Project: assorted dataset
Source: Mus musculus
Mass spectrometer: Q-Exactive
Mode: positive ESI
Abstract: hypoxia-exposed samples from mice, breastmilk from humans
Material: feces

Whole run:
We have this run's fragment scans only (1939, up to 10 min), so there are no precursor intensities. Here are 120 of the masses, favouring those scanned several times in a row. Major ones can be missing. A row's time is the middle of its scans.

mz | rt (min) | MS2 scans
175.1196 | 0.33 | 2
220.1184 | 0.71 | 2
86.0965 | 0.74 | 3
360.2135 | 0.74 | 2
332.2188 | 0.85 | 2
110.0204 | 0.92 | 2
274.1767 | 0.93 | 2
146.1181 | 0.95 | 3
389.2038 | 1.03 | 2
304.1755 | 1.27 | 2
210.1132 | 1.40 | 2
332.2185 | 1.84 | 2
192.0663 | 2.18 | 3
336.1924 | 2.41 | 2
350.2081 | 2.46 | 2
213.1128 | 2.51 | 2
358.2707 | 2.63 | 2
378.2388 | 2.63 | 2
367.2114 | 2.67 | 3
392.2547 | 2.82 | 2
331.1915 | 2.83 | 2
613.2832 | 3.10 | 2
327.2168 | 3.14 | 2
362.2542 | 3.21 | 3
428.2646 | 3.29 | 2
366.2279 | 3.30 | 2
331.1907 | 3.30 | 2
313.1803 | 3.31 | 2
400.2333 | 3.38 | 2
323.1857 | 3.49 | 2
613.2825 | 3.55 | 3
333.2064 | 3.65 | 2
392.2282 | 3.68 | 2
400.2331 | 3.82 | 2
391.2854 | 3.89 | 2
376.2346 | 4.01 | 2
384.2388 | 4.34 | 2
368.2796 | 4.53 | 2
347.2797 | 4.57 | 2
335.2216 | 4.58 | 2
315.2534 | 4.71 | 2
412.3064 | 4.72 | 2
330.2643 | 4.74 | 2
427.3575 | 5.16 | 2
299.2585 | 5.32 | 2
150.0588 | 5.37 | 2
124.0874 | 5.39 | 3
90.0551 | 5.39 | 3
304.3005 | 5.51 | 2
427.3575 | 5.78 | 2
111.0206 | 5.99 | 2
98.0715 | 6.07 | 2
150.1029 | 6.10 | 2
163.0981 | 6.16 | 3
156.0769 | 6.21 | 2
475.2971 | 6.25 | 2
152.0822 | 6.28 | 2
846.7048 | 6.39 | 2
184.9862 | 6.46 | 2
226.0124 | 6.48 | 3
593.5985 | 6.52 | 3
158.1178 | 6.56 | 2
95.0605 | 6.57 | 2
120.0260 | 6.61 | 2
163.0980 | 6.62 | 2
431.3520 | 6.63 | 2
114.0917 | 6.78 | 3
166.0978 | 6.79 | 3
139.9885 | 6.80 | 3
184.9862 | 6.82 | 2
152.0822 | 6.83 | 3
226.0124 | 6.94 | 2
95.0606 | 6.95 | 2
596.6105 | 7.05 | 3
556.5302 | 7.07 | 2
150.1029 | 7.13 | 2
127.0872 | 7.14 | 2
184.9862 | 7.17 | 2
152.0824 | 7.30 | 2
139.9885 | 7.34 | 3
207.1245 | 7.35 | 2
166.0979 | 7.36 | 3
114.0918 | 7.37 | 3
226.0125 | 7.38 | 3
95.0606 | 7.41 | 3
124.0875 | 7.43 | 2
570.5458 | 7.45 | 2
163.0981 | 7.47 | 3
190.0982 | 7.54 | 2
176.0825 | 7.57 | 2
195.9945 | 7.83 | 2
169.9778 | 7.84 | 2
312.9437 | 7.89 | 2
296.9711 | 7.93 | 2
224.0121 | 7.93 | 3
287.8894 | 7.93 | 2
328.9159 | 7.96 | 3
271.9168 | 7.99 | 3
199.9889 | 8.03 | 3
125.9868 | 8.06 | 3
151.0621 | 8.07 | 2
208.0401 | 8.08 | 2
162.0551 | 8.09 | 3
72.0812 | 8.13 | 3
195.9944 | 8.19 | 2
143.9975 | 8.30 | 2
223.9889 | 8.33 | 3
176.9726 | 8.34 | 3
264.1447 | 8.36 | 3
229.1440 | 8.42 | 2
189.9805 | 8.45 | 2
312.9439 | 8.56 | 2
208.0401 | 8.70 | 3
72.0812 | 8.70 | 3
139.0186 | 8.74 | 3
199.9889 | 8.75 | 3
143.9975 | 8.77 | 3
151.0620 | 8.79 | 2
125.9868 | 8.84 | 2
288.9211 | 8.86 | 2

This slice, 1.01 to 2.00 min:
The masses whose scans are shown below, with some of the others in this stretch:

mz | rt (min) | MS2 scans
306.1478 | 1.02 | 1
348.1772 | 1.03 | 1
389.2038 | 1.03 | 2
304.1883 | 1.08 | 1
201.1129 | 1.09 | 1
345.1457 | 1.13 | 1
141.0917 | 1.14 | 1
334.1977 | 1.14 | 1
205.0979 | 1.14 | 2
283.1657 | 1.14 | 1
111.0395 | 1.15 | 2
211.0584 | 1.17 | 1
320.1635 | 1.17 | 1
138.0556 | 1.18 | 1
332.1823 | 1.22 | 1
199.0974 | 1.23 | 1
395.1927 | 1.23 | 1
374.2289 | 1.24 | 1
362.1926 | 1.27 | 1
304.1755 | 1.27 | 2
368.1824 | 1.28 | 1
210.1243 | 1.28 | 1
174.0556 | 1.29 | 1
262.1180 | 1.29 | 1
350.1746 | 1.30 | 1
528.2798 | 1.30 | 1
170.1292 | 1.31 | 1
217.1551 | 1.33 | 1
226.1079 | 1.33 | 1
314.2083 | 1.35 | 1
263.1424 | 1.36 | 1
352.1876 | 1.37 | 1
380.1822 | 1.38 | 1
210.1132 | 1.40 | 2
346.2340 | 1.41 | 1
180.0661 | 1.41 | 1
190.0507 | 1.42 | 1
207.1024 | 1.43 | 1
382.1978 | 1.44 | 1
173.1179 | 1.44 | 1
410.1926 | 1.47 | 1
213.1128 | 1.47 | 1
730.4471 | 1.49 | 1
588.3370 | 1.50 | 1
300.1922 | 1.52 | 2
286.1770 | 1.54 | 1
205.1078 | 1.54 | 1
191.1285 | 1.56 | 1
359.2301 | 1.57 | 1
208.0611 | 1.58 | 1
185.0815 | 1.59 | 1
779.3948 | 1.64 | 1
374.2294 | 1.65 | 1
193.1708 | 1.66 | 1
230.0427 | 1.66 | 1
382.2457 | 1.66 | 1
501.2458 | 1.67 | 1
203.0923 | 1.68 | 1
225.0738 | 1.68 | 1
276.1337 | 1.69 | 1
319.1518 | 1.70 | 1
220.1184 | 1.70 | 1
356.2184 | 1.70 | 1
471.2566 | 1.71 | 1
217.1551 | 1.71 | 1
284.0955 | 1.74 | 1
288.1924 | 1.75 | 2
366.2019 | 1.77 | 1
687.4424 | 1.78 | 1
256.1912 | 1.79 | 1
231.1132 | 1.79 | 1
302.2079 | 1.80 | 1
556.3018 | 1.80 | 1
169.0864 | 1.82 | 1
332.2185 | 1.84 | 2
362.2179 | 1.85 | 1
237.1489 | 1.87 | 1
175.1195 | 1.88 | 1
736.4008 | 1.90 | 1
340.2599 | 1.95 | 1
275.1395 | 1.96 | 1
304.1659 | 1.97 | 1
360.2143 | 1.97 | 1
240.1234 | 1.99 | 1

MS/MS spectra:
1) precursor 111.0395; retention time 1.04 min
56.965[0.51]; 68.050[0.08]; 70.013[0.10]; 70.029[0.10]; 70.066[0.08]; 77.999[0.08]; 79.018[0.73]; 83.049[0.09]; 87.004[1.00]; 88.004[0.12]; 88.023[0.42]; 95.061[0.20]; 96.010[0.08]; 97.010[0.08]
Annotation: Unassigned.

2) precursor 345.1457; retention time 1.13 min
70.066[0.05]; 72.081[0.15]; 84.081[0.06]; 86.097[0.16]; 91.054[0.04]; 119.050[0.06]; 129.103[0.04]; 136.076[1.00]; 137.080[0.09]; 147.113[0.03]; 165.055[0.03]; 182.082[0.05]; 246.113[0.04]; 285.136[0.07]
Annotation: Tentative: Tyr-Tyr (C18H20N2O5, [M+H]+), NC(Cc1ccc(O)cc1)C(=O)NC(Cc1ccc(O)cc1)C(=O)O, or a close isomer.
Fragment ions: m/z 84.081 C5H10N+ | m/z 86.097 C5H12N+ | m/z 91.054 C7H7+ | m/z 119.050 C8H7O+ | m/z 129.103 C6H13N2O+ | m/z 136.076 C8H10NO+ | m/z 165.055 C9H9O3+ | m/z 182.082 C9H12NO3+

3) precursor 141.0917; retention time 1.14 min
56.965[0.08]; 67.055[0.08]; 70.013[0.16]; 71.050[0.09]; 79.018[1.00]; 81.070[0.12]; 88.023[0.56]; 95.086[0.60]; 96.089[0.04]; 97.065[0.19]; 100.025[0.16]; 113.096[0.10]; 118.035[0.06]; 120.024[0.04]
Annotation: C8H13O2+; most likely C8H12O2 as [M+H]+. No structure assigned. A better scan would help confirm this.
Fragment ions: m/z 67.055 C5H7+ (C3H6O2 lost) | m/z 71.050 C4H7O+ (C4H6O lost) | m/z 79.018 C5H3O+ | m/z 81.070 C6H9+ (C2H4O2 lost) | m/z 95.086 C7H11+ (CH2O2 lost) | m/z 97.065 C6H9O+ (C2H4O lost) | m/z 113.096 C7H13O+ (CO lost)
Structure candidates for C8H12O2 [M+H]+, most likely first: 2,4-hexadienyl acetate, CC=CC=CCOC(C)=O: 6% | none of these: 94%

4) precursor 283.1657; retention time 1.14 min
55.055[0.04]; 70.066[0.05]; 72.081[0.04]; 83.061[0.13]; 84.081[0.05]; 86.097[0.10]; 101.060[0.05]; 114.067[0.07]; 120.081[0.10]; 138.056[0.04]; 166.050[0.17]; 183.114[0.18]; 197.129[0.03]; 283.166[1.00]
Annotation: Tentative composition C14H23N2O4+.
Fragment ions: m/z 55.055 C4H7+ | m/z 70.066 C4H8N+ | m/z 72.081 C4H10N+ | m/z 83.061 C4H7N2+ | m/z 84.081 C5H10N+ | m/z 86.097 C5H12N+ | m/z 101.060 C5H9O2+ | m/z 120.081 C8H10N+ | m/z 138.056 C7H8NO2+ | m/z 166.050 C8H8NO3+ | m/z 183.114 C9H15N2O2+ | m/z 197.129 C10H17N2O2+ (C4H6O2 lost) | m/z 283.166 precursor

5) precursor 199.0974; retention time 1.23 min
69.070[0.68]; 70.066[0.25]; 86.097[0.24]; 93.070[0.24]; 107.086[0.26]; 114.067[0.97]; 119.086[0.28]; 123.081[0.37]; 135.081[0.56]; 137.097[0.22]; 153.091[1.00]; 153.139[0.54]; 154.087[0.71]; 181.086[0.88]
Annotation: Neutral losses: H2O to 181.086, CH2O2 to 153.091, CH2O2 + H2O to 135.081. Low-mass fragments fit 154.087 C8H12NO2+, 137.097 C9H13O+, 135.081 C9H11O+, 123.081 C8H11O+, 119.086 C9H11+, 107.086 C8H11+, 93.070 C7H9+, 70.066 C4H8N+, 69.070 C5H9+.

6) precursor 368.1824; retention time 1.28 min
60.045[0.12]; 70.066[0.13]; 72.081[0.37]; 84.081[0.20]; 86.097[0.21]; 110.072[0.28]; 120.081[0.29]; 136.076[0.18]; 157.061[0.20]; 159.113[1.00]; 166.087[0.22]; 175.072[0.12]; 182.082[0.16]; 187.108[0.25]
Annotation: [M+H]+ of C17H25N3O6; a weak lead is Ser-Val-Tyr, CC(C)C(NC(=O)C(N)CO)C(=O)NC(Cc1ccc(O)cc1)C(=O)O or something close to it.
Fragment ions: m/z 60.045 C2H6NO+ | m/z 70.066 C4H8N+ | m/z 72.081 C4H10N+ | m/z 84.081 C5H10N+ | m/z 86.097 C5H12N+ | m/z 110.072 C5H8N3+ | m/z 120.081 C8H10N+ | m/z 136.076 C8H10NO+ | m/z 157.061 C6H9N2O3+ | m/z 159.113 C7H15N2O2+ | m/z 166.087 C9H12NO2+ | m/z 175.072 C6H11N2O4+ | m/z 182.082 C9H12NO3+ | m/z 187.108 C8H15N2O3+
Structure candidates for C17H25N3O6 [M+H]+, most likely first: Ser-Val-Tyr, CC(C)C(NC(=O)C(N)CO)C(=O)NC(Cc1ccc(O)cc1)C(=O)O: 28% | Val-Ser-Tyr, CC(C)C(N)C(=O)NC(CO)C(=O)NC(Cc1ccc(O)cc1)C(=O)O: 5% | none of these: 67%

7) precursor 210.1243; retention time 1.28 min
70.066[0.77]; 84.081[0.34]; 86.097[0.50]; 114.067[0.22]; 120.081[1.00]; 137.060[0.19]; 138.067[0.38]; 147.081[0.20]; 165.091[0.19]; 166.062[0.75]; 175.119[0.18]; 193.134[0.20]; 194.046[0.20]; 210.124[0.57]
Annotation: Formula candidates: C10H16N3O2+, score 0.89. Assuming C10H16N3O2+: fragment formulas: 166.062 C7H8N3O2+, 138.067 C6H8N3O+, 137.060 C8H9O2+, 120.081 C8H10N+, 114.067 C4H8N3O+, 86.097 C5H12N+, 84.081 C5H10N+, 70.066 C4H8N+.

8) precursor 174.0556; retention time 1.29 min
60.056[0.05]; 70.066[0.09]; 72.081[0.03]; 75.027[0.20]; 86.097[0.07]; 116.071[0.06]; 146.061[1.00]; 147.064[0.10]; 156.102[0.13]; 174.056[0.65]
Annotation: Tentative composition C10H8NO2+. A better scan would help confirm this.
Fragment ions: m/z 146.061 C9H8NO+ (CO lost) | m/z 174.056 precursor
Structure candidates for C10H7NO2 [M+H]+, most likely first: 2-quinolinecarboxylic acid, O=C(O)c1ccc2ccccc2n1: 22% | none of these: 78%

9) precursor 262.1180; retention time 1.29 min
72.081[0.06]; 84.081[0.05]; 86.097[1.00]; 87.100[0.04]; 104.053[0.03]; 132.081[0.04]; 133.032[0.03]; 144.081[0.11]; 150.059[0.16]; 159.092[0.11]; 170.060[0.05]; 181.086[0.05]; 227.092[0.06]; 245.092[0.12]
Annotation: Likely Trp-gly, NC(Cc1c[nH]c2ccccc12)C(=O)NCC(=O)O or a close isomer (C13H15N3O3, [M+H]+). Likely class: Carboxylic acids and derivatives.
Fragment ions: m/z 72.081 C4H10N+ | m/z 84.081 C5H10N+ | m/z 86.097 C5H12N+ | m/z 132.081 C9H10N+ | m/z 144.081 C10H10N+ | m/z 159.092 C10H11N2+ | m/z 170.060 C11H8NO+ (C2H8N2O2 lost) | m/z 181.086 C10H13O3+ (C3H3N3 lost) | m/z 245.092 C13H13N2O3+ (NH3 lost)

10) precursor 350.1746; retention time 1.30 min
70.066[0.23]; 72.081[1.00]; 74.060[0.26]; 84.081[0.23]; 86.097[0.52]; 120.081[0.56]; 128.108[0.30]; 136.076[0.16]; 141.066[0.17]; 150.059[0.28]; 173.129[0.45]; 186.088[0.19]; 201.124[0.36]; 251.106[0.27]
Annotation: [M+H]+ of C14H27N3O5S; a weak lead is Val-Thr-Met, CSCCC(NC(=O)C(NC(=O)C(N)C(C)C)C(C)O)C(=O)O or something close to it.
Fragment ions: m/z 70.066 C4H8N+ | m/z 72.081 C4H10N+ | m/z 74.060 C3H8NO+ | m/z 84.081 C5H10N+ | m/z 86.097 C5H12N+ | m/z 120.081 C8H10N+ | m/z 128.108 C7H14NO+ | m/z 136.076 C8H10NO+ | m/z 141.066 C6H9N2O2+ | m/z 150.059 C5H12NO2S+ | m/z 173.129 C8H17N2O2+ | m/z 186.088 C7H12N3O3+ | m/z 201.124 C9H17N2O3+ | m/z 251.106 C9H19N2O4S+ (C5H9NO lost)
Structure candidates for C14H27N3O5S [M+H]+, most likely first: Val-Thr-Met, CSCCC(NC(=O)C(NC(=O)C(N)C(C)C)C(C)O)C(=O)O: 39% | none of these: 61%

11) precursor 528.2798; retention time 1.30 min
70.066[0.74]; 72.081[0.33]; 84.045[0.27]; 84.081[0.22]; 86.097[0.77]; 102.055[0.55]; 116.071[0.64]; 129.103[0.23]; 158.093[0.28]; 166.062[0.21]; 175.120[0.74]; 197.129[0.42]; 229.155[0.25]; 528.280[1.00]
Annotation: Low-mass fragments fit 158.093 C6H12N3O2+, 129.103 C6H13N2O+, 116.071 C5H10NO2+, 102.055 C4H8NO2+, 86.097 C5H12N+, 84.081 C5H10N+, 84.045 C4H6NO+, 72.081 C4H10N+, 70.066 C4H8N+.

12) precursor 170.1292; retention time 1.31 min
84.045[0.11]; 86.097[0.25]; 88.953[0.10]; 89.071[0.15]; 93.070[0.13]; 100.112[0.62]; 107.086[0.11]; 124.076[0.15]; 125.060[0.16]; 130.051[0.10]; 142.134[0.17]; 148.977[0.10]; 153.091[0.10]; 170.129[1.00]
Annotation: Tentative composition C8H16N3O+. The call may need more than this one scan.
Fragment ions: m/z 84.045 C4H6NO+ (C4H10N2 lost) | m/z 86.097 C5H12N+ (C3H4N2O lost) | m/z 89.071 C3H9N2O+ (C5H7N lost) | m/z 93.070 C7H9+ (CH7N3O lost) | m/z 100.112 C6H14N+ (C2H2N2O lost) | m/z 124.076 C7H10NO+ (CH6N2 lost) | m/z 142.134 C7H16N3+ (CO lost) | m/z 170.129 precursor

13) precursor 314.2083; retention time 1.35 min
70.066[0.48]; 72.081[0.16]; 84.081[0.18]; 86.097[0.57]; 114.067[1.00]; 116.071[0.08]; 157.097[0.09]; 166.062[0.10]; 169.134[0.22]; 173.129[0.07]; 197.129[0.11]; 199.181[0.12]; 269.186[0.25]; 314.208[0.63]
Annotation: C15H28N3O4+; most likely C15H27N3O4 as [M+H]+. No structure assigned.
Fragment ions: m/z 70.066 C4H8N+ | m/z 72.081 C4H10N+ | m/z 84.081 C5H10N+ | m/z 86.097 C5H12N+ | m/z 114.067 C4H8N3O+ | m/z 157.097 C7H13N2O2+ | m/z 166.062 C7H8N3O2+ | m/z 169.134 C9H17N2O+ | m/z 173.129 C8H17N2O2+ | m/z 197.129 C10H17N2O2+ | m/z 199.181 C11H23N2O+ | m/z 269.186 C14H25N2O3+ (CH3NO lost) | m/z 314.208 precursor

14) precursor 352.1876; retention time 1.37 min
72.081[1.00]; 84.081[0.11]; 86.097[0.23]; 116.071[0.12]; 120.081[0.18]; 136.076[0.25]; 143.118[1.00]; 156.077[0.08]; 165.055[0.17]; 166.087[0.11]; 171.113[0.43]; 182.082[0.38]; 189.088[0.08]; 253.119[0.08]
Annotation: [M+H]+ of C17H25N3O5; a weak lead is Ala-Val-Tyr, CC(N)C(=O)NC(C(=O)NC(Cc1ccc(O)cc1)C(=O)O)C(C)C or something close to it. Likely class: Polypeptides.
Fragment ions: m/z 72.081 C4H10N+ | m/z 84.081 C5H10N+ | m/z 86.097 C5H12N+ | m/z 116.071 C5H10NO2+ | m/z 120.081 C8H10N+ | m/z 136.076 C8H10NO+ | m/z 143.118 C7H15N2O+ | m/z 156.077 C6H10N3O2+ | m/z 165.055 C9H9O3+ | m/z 166.087 C9H12NO2+ | m/z 171.113 C8H15N2O2+ | m/z 182.082 C9H12NO3+ | m/z 189.088 C7H13N2O4+ | m/z 253.119 C12H17N2O4+ (C5H9NO lost)

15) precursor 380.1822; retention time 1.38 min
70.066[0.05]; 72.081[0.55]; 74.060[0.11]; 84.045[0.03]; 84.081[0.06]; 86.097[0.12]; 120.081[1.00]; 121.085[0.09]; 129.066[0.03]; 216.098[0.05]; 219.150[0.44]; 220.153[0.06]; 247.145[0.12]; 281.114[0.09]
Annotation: [M+H]+ of C18H25N3O6; a weak lead is Val-Phe-Asp, CC(C)C(N)C(=O)NC(Cc1ccccc1)C(=O)NC(CC(=O)O)C(=O)O or something close to it.
Fragment ions: m/z 70.066 C4H8N+ | m/z 72.081 C4H10N+ | m/z 74.060 C3H8NO+ | m/z 84.081 C5H10N+ | m/z 86.097 C5H12N+ | m/z 120.081 C8H10N+ | m/z 216.098 C8H14N3O4+ | m/z 219.150 C13H19N2O+ | m/z 247.145 C14H19N2O2+ | m/z 281.114 C13H17N2O5+ (C5H9NO lost)

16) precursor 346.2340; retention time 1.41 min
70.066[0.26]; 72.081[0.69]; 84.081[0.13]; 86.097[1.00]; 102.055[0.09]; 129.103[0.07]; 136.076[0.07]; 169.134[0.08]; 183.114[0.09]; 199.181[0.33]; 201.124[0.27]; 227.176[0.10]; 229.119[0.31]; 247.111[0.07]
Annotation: [M+H]+ of C16H31N3O5; a weak lead is Leu-Thr-Ile, CCC(C)C(NC(=O)C(NC(=O)C(N)CC(C)C)C(C)O)C(=O)O or something close to it. Likely class: Polypeptides.
Fragment ions: m/z 70.066 C4H8N+ | m/z 72.081 C4H10N+ | m/z 84.081 C5H10N+ | m/z 86.097 C5H12N+ | m/z 102.055 C4H8NO2+ | m/z 129.103 C6H13N2O+ | m/z 136.076 C8H10NO+ | m/z 169.134 C9H17N2O+ | m/z 183.114 C9H15N2O2+ | m/z 199.181 C11H23N2O+ | m/z 201.124 C9H17N2O3+ | m/z 227.176 C12H23N2O2+ | m/z 229.119 C10H17N2O4+

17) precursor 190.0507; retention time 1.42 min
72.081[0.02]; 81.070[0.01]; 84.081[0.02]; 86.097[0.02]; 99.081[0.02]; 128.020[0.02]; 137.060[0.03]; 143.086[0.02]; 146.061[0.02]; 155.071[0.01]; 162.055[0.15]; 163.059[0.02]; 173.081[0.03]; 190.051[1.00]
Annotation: C10H8NO3+; most likely C10H7NO3 as [M+H]+. No structure assigned.

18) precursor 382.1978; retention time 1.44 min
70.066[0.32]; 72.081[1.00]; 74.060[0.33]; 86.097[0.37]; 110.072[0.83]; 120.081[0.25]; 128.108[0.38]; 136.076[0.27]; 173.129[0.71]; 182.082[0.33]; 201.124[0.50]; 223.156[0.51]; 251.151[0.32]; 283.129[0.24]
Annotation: [M+H]+ of C18H27N3O6; a weak lead is Val-Thr-Tyr, CC(C)C(N)C(=O)NC(C(=O)NC(Cc1ccc(O)cc1)C(=O)O)C(C)O or something close to it. Likely class: Polypeptides.
Fragment ions: m/z 70.066 C4H8N+ | m/z 72.081 C4H10N+ | m/z 74.060 C3H8NO+ | m/z 86.097 C5H12N+ | m/z 110.072 C5H8N3+ | m/z 120.081 C8H10N+ | m/z 128.108 C7H14NO+ | m/z 136.076 C8H10NO+ | m/z 173.129 C8H17N2O2+ | m/z 182.082 C9H12NO3+ | m/z 201.124 C9H17N2O3+ | m/z 251.151 C11H23O6+ | m/z 283.129 C13H19N2O5+ (C5H9NO lost)

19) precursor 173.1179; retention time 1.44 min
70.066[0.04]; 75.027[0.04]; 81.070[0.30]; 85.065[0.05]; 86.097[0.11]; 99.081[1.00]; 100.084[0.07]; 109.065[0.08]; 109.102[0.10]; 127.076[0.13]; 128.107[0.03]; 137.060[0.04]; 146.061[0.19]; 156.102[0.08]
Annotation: Neutral losses: C2H6O to 127.076, CH2O2 + H2O to 109.102. Low-mass fragments fit 127.076 C7H11O2+, 109.102 C8H13+, 99.081 C6H11O+, 81.070 C6H9+.

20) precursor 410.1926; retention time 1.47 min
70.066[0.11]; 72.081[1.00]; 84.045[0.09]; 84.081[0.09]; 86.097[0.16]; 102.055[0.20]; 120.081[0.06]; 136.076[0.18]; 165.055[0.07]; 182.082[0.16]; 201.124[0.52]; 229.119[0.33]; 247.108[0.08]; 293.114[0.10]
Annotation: C19H28N3O7+; most likely C19H27N3O7 as [M+H]+. No structure assigned.
Fragment ions: m/z 70.066 C4H8N+ | m/z 72.081 C4H10N+ | m/z 84.045 C4H6NO+ | m/z 84.081 C5H10N+ | m/z 86.097 C5H12N+ | m/z 102.055 C4H8NO2+ | m/z 120.081 C8H10N+ | m/z 136.076 C8H10NO+ | m/z 165.055 C9H9O3+ | m/z 182.082 C9H12NO3+ | m/z 201.124 C9H17N2O3+ | m/z 229.119 C10H17N2O4+ | m/z 247.108 C13H15N2O3+ | m/z 293.114 C14H17N2O5+
Structure candidates for C19H27N3O7 [M+H]+, most likely first: Val-Glu-Tyr, CC(C)C(N)C(=O)NC(CCC(=O)O)C(=O)NC(Cc1ccc(O)cc1)C(=O)O: 15% | Glu-Val-Tyr, CC(C)C(NC(=O)C(N)CCC(=O)O)C(=O)NC(Cc1ccc(O)cc1)C(=O)O: 9% | none of these: 76%

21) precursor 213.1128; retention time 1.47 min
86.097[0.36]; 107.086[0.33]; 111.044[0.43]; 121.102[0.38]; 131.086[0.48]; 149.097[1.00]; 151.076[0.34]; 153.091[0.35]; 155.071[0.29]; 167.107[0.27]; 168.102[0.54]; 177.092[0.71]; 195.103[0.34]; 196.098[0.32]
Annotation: Neutral losses: H2O to 195.103, 2 H2O to 177.092, C2H4O2 to 153.091, CH2O2 + H2O to 149.097. Low-mass fragments fit 155.071 C8H11O3+, 149.097 C10H13O+, 111.044 C6H7O2+, 107.086 C8H11+.

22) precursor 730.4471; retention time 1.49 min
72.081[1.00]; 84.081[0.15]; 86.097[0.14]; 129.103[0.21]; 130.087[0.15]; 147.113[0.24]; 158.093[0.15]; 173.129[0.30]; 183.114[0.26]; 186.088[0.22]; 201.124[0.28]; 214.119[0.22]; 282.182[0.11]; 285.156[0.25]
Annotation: Low-mass fragments fit 173.129 C8H17N2O2+, 158.093 C6H12N3O2+, 147.113 C6H15N2O2+, 130.087 C6H12NO2+, 129.103 C6H13N2O+, 86.097 C5H12N+, 84.081 C5H10N+, 72.081 C4H10N+.

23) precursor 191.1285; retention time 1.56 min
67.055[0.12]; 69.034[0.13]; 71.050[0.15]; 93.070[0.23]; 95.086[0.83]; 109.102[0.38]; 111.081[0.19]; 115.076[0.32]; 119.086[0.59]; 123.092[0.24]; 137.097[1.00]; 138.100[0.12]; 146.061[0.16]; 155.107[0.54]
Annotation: C9H19O4+; most likely C9H18O4 as [M+H]+. No structure assigned.
Fragment ions: m/z 67.055 C5H7+ | m/z 69.034 C4H5O+ | m/z 71.050 C4H7O+ | m/z 93.070 C7H9+ | m/z 95.086 C7H11+ | m/z 109.102 C8H13+ | m/z 111.081 C7H11O+ | m/z 115.076 C6H11O2+ (C3H8O2 lost) | m/z 119.086 C9H11+ | m/z 137.097 C9H13O+ (3 H2O lost) | m/z 155.107 C9H15O2+ (2 H2O lost)

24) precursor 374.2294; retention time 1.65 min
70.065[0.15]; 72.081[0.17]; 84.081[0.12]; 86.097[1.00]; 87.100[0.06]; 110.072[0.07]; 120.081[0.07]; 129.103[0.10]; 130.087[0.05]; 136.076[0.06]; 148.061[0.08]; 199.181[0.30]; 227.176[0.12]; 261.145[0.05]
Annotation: [M+H]+ of C17H31N3O6; a weak lead is Ile-Ile-Glu, CCC(C)C(N)C(=O)NC(C(=O)NC(CCC(=O)O)C(=O)O)C(C)CC or something close to it.
Fragment ions: m/z 70.065 C4H8N+ | m/z 72.081 C4H10N+ | m/z 84.081 C5H10N+ | m/z 86.097 C5H12N+ | m/z 110.072 C5H8N3+ | m/z 120.081 C8H10N+ | m/z 129.103 C6H13N2O+ | m/z 130.087 C6H12NO2+ | m/z 136.076 C8H10NO+ | m/z 148.061 C5H10NO4+ | m/z 199.181 C11H23N2O+ | m/z 227.176 C12H23N2O2+ | m/z 261.145 C11H21N2O5+
Structure candidates for C17H31N3O6 [M+H]+, most likely first: Ile-Ile-Glu, CCC(C)C(N)C(=O)NC(C(=O)NC(CCC(=O)O)C(=O)O)C(C)CC: 16% | Leu-Leu-Glu, CC(C)CC(N)C(=O)NC(CC(C)C)C(=O)NC(CCC(=O)O)C(=O)O: 10% | Ile-Leu-Glu, CCC(C)C(N)C(=O)NC(CC(C)C)C(=O)NC(CCC(=O)O)C(=O)O: 7% | Leu-Ile-Glu, CCC(C)C(NC(=O)C(N)CC(C)C)C(=O)NC(CCC(=O)O)C(=O)O: 5% | none of these: 62%

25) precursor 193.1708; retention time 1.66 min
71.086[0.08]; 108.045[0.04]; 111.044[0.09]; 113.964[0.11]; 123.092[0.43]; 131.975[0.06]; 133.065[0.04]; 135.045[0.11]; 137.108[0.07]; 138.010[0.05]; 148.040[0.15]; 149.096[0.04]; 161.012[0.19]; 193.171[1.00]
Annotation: Tentative composition C12H21N2+. The call may need more than this one scan.

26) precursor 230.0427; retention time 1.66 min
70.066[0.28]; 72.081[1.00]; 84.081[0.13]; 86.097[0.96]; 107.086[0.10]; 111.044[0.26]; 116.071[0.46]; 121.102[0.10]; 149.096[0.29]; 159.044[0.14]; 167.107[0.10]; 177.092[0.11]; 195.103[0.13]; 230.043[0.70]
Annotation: Ion formula C10H9NNaO4+; adduct and structure open. This ion alone may not settle the call. Some main peaks are unassigned, so the spectrum may be mixed.

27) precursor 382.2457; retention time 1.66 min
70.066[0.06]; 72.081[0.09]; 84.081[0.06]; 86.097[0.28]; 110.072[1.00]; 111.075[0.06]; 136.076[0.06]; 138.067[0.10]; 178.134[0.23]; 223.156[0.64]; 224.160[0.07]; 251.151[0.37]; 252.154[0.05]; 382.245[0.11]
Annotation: [M+H]+ of C18H31N5O4; a weak lead is CCC(C)C(NC(=O)C(Cc1cnc[nH]1)NC(=O)C(N)CC(C)C)C(=O)O or something close to it. Likely class: Polypeptides.
Fragment ions: m/z 70.066 C4H8N+ | m/z 72.081 C4H10N+ | m/z 84.081 C5H10N+ | m/z 86.097 C5H12N+ | m/z 110.072 C5H8N3+ | m/z 136.076 C8H10NO+ | m/z 138.067 C6H8N3O+ | m/z 178.134 C10H16N3+ | m/z 223.156 C11H19N4O+ | m/z 251.151 C12H19N4O2+ | m/z 382.245 precursor

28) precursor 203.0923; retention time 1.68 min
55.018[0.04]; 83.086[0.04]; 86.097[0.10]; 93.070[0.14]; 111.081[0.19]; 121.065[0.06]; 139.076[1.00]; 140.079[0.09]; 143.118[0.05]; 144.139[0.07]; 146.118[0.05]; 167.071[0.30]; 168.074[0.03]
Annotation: Neutral losses: 2 H2O to 167.071, CH2O2 + H2O to 139.076. Low-mass fragments fit 139.076 C8H11O2+, 111.081 C7H11O+, 93.070 C7H9+.

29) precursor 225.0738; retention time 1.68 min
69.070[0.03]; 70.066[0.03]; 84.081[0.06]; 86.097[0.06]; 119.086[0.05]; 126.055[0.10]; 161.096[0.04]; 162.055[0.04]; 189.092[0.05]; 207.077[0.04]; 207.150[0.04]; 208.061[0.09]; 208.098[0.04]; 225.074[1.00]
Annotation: Low-mass fragments fit 70.066 C4H8N+, 69.070 C5H9+.

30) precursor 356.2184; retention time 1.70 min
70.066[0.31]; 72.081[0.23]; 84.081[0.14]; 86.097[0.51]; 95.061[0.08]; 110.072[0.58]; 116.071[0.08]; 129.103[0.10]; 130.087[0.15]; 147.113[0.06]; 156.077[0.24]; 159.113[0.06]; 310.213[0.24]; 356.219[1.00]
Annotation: Tentative composition C17H30N3O5+. A better scan would help confirm this.
Fragment ions: m/z 70.066 C4H8N+ | m/z 72.081 C4H10N+ | m/z 84.081 C5H10N+ | m/z 86.097 C5H12N+ | m/z 95.061 C5H7N2+ | m/z 110.072 C5H8N3+ | m/z 116.071 C5H10NO2+ | m/z 129.103 C6H13N2O+ | m/z 130.087 C6H12NO2+ | m/z 147.113 C6H15N2O2+ | m/z 156.077 C6H10N3O2+ | m/z 159.113 C7H15N2O2+ | m/z 310.213 C16H28N3O3+ (CH2O2 lost) | m/z 356.219 precursor

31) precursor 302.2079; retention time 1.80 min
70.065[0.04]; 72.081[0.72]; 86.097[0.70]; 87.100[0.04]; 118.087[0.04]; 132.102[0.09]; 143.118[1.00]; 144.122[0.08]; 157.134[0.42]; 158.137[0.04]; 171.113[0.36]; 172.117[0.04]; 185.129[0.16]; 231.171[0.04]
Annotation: C14H28N3O4+; most likely C14H27N3O4 as [M+H]+. No structure assigned.
Fragment ions: m/z 70.065 C4H8N+ | m/z 72.081 C4H10N+ | m/z 86.097 C5H12N+ | m/z 118.087 C5H12NO2+ | m/z 132.102 C6H14NO2+ | m/z 143.118 C7H15N2O+ | m/z 157.134 C8H17N2O+ | m/z 171.113 C8H15N2O2+ | m/z 185.129 C9H17N2O2+ | m/z 231.171 C11H23N2O3+ (C3H5NO lost)
Structure candidates for C14H27N3O4 [M+H]+, most likely first: Ala-Val-Ile, CCC(C)C(NC(=O)C(NC(=O)C(C)N)C(C)C)C(=O)O: 18% | Ala-Val-Leu, CC(C)CC(NC(=O)C(NC(=O)C(C)N)C(C)C)C(=O)O: 12% | none of these: 70%

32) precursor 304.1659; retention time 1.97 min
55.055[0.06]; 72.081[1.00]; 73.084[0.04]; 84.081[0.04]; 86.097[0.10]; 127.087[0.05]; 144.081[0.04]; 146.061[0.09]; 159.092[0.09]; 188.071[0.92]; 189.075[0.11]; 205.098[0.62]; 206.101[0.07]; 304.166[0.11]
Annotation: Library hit: Val-trp; C16H21N3O3; [M+H]+; CC(C)C(N)C(=O)NC(Cc1c[nH]c2ccccc12)C(=O)O. (Organic acids and derivatives / Carboxylic acids and derivatives).
Fragment ions: m/z 55.055 C4H7+ | m/z 72.081 C4H10N+ valine immonium | m/z 84.081 C5H10N+ | m/z 86.097 C5H12N+ | m/z 127.087 C6H11N2O+ | m/z 144.081 C10H10N+ | m/z 146.061 C9H8NO+ | m/z 159.092 C10H11N2+ tryptophan immonium | m/z 188.071 C11H10NO2+ (*C(Cc1c[nH]c2ccccc12)C(=O)O) | m/z 205.098 C11H13N2O2+ (*NC(Cc1c[nH]c2ccccc12)C(=O)O) | m/z 304.166 precursor

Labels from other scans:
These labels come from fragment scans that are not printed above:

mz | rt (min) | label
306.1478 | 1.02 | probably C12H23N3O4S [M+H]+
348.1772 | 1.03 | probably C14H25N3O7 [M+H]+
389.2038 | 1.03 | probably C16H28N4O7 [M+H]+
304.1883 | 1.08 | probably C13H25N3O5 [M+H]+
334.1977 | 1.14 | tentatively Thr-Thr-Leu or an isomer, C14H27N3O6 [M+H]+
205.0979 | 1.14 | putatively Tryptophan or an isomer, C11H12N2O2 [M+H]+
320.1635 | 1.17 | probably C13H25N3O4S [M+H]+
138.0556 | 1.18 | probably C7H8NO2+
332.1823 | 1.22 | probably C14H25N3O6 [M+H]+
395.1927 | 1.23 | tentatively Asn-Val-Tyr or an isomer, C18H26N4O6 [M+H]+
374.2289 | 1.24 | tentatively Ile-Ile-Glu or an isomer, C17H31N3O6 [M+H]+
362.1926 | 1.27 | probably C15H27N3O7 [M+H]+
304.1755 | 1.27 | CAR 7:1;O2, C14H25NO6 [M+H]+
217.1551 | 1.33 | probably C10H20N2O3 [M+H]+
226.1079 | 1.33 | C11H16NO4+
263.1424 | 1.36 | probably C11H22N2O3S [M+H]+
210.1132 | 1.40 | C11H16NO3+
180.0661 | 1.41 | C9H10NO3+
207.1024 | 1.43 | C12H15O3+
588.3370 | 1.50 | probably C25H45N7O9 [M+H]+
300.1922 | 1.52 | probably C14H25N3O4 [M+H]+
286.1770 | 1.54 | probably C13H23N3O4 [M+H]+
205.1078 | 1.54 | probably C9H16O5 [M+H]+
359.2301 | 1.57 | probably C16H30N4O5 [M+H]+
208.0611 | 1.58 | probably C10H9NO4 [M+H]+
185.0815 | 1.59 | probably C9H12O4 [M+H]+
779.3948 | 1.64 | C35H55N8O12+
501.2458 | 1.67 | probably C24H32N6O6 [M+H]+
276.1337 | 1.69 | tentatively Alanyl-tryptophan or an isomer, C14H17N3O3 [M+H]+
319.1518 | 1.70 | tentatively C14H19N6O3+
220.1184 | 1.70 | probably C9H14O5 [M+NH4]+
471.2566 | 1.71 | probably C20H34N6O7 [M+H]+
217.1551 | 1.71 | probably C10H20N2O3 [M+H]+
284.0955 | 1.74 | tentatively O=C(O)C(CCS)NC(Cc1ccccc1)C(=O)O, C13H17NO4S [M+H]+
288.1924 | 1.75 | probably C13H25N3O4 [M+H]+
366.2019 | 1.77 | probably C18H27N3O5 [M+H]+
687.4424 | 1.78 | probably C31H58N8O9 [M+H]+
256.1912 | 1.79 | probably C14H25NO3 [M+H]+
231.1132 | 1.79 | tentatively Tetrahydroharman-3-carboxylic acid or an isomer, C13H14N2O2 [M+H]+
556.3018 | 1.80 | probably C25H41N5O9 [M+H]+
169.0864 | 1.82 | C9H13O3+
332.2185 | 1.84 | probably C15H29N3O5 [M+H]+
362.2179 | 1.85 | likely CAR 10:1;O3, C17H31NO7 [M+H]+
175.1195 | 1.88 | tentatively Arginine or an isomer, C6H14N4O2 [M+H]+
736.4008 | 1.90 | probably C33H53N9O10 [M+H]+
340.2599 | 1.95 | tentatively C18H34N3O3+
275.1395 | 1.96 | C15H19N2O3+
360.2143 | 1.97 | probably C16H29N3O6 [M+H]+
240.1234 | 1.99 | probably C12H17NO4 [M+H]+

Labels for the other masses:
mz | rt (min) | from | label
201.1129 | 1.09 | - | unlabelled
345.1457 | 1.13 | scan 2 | tentatively Tyr-Tyr or an isomer, C18H20N2O5 [M+H]+
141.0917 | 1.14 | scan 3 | probably C8H12O2 [M+H]+
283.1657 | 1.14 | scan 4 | tentatively C14H23N2O4+
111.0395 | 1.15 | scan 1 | unlabelled
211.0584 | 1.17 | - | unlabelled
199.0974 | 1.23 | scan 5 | unlabelled
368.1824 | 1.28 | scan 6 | tentatively Ser-Val-Tyr or an isomer, C17H25N3O6 [M+H]+
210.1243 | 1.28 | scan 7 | unlabelled
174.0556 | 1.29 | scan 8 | tentatively C10H8NO2+
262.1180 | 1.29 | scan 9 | likely Trp-gly or an isomer, C13H15N3O3 [M+H]+
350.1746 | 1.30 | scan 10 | tentatively Val-Thr-Met or an isomer, C14H27N3O5S [M+H]+
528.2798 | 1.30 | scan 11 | unlabelled
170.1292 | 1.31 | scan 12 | tentatively C8H16N3O+
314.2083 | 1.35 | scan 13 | probably C15H27N3O4 [M+H]+
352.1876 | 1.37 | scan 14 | tentatively Ala-Val-Tyr or an isomer, C17H25N3O5 [M+H]+
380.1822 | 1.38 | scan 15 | tentatively Val-Phe-Asp or an isomer, C18H25N3O6 [M+H]+
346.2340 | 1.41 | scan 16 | tentatively Leu-Thr-Ile or an isomer, C16H31N3O5 [M+H]+
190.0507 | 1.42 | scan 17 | probably C10H7NO3 [M+H]+
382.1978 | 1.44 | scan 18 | tentatively Val-Thr-Tyr or an isomer, C18H27N3O6 [M+H]+
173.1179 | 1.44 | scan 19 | unlabelled
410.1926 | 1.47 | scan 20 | probably C19H27N3O7 [M+H]+
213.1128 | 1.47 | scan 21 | unlabelled
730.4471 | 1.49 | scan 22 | unlabelled
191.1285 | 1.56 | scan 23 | probably C9H18O4 [M+H]+
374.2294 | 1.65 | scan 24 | tentatively Ile-Ile-Glu or an isomer, C17H31N3O6 [M+H]+
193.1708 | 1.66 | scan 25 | tentatively C12H21N2+
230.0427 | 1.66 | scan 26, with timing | probably [M+Na]+ of the molecule that gives 208.0611 (C10H9NO4)
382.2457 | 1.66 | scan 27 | tentatively CCC(C)C(NC(=O)C(Cc1cnc[nH]1)NC(=O)C(N)CC(C)C)C(=O)O or an isomer, C18H31N5O4 [M+H]+
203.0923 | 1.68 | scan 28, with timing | probably [M+H]+ of the molecule that gives 220.1184 (C9H14O5)
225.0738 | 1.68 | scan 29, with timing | probably [M+Na]+ of the molecule that gives 220.1184 (C9H14O5)
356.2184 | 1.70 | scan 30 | tentatively C17H30N3O5+
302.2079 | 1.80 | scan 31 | probably C14H27N3O4 [M+H]+
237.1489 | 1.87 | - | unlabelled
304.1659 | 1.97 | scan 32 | putatively Val-trp, C16H21N3O3 [M+H]+

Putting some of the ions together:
- At 1.58 min, 2 masses probably come from one molecule, C10H9NO4: 208.0611 [M+H]+ and 230.0427 [M+Na]+.
- At 1.70 min, 3 masses probably come from one molecule, C9H14O5: 220.1184 [M+NH4]+, 203.0923 [M+H]+ and 225.0738 [M+Na]+.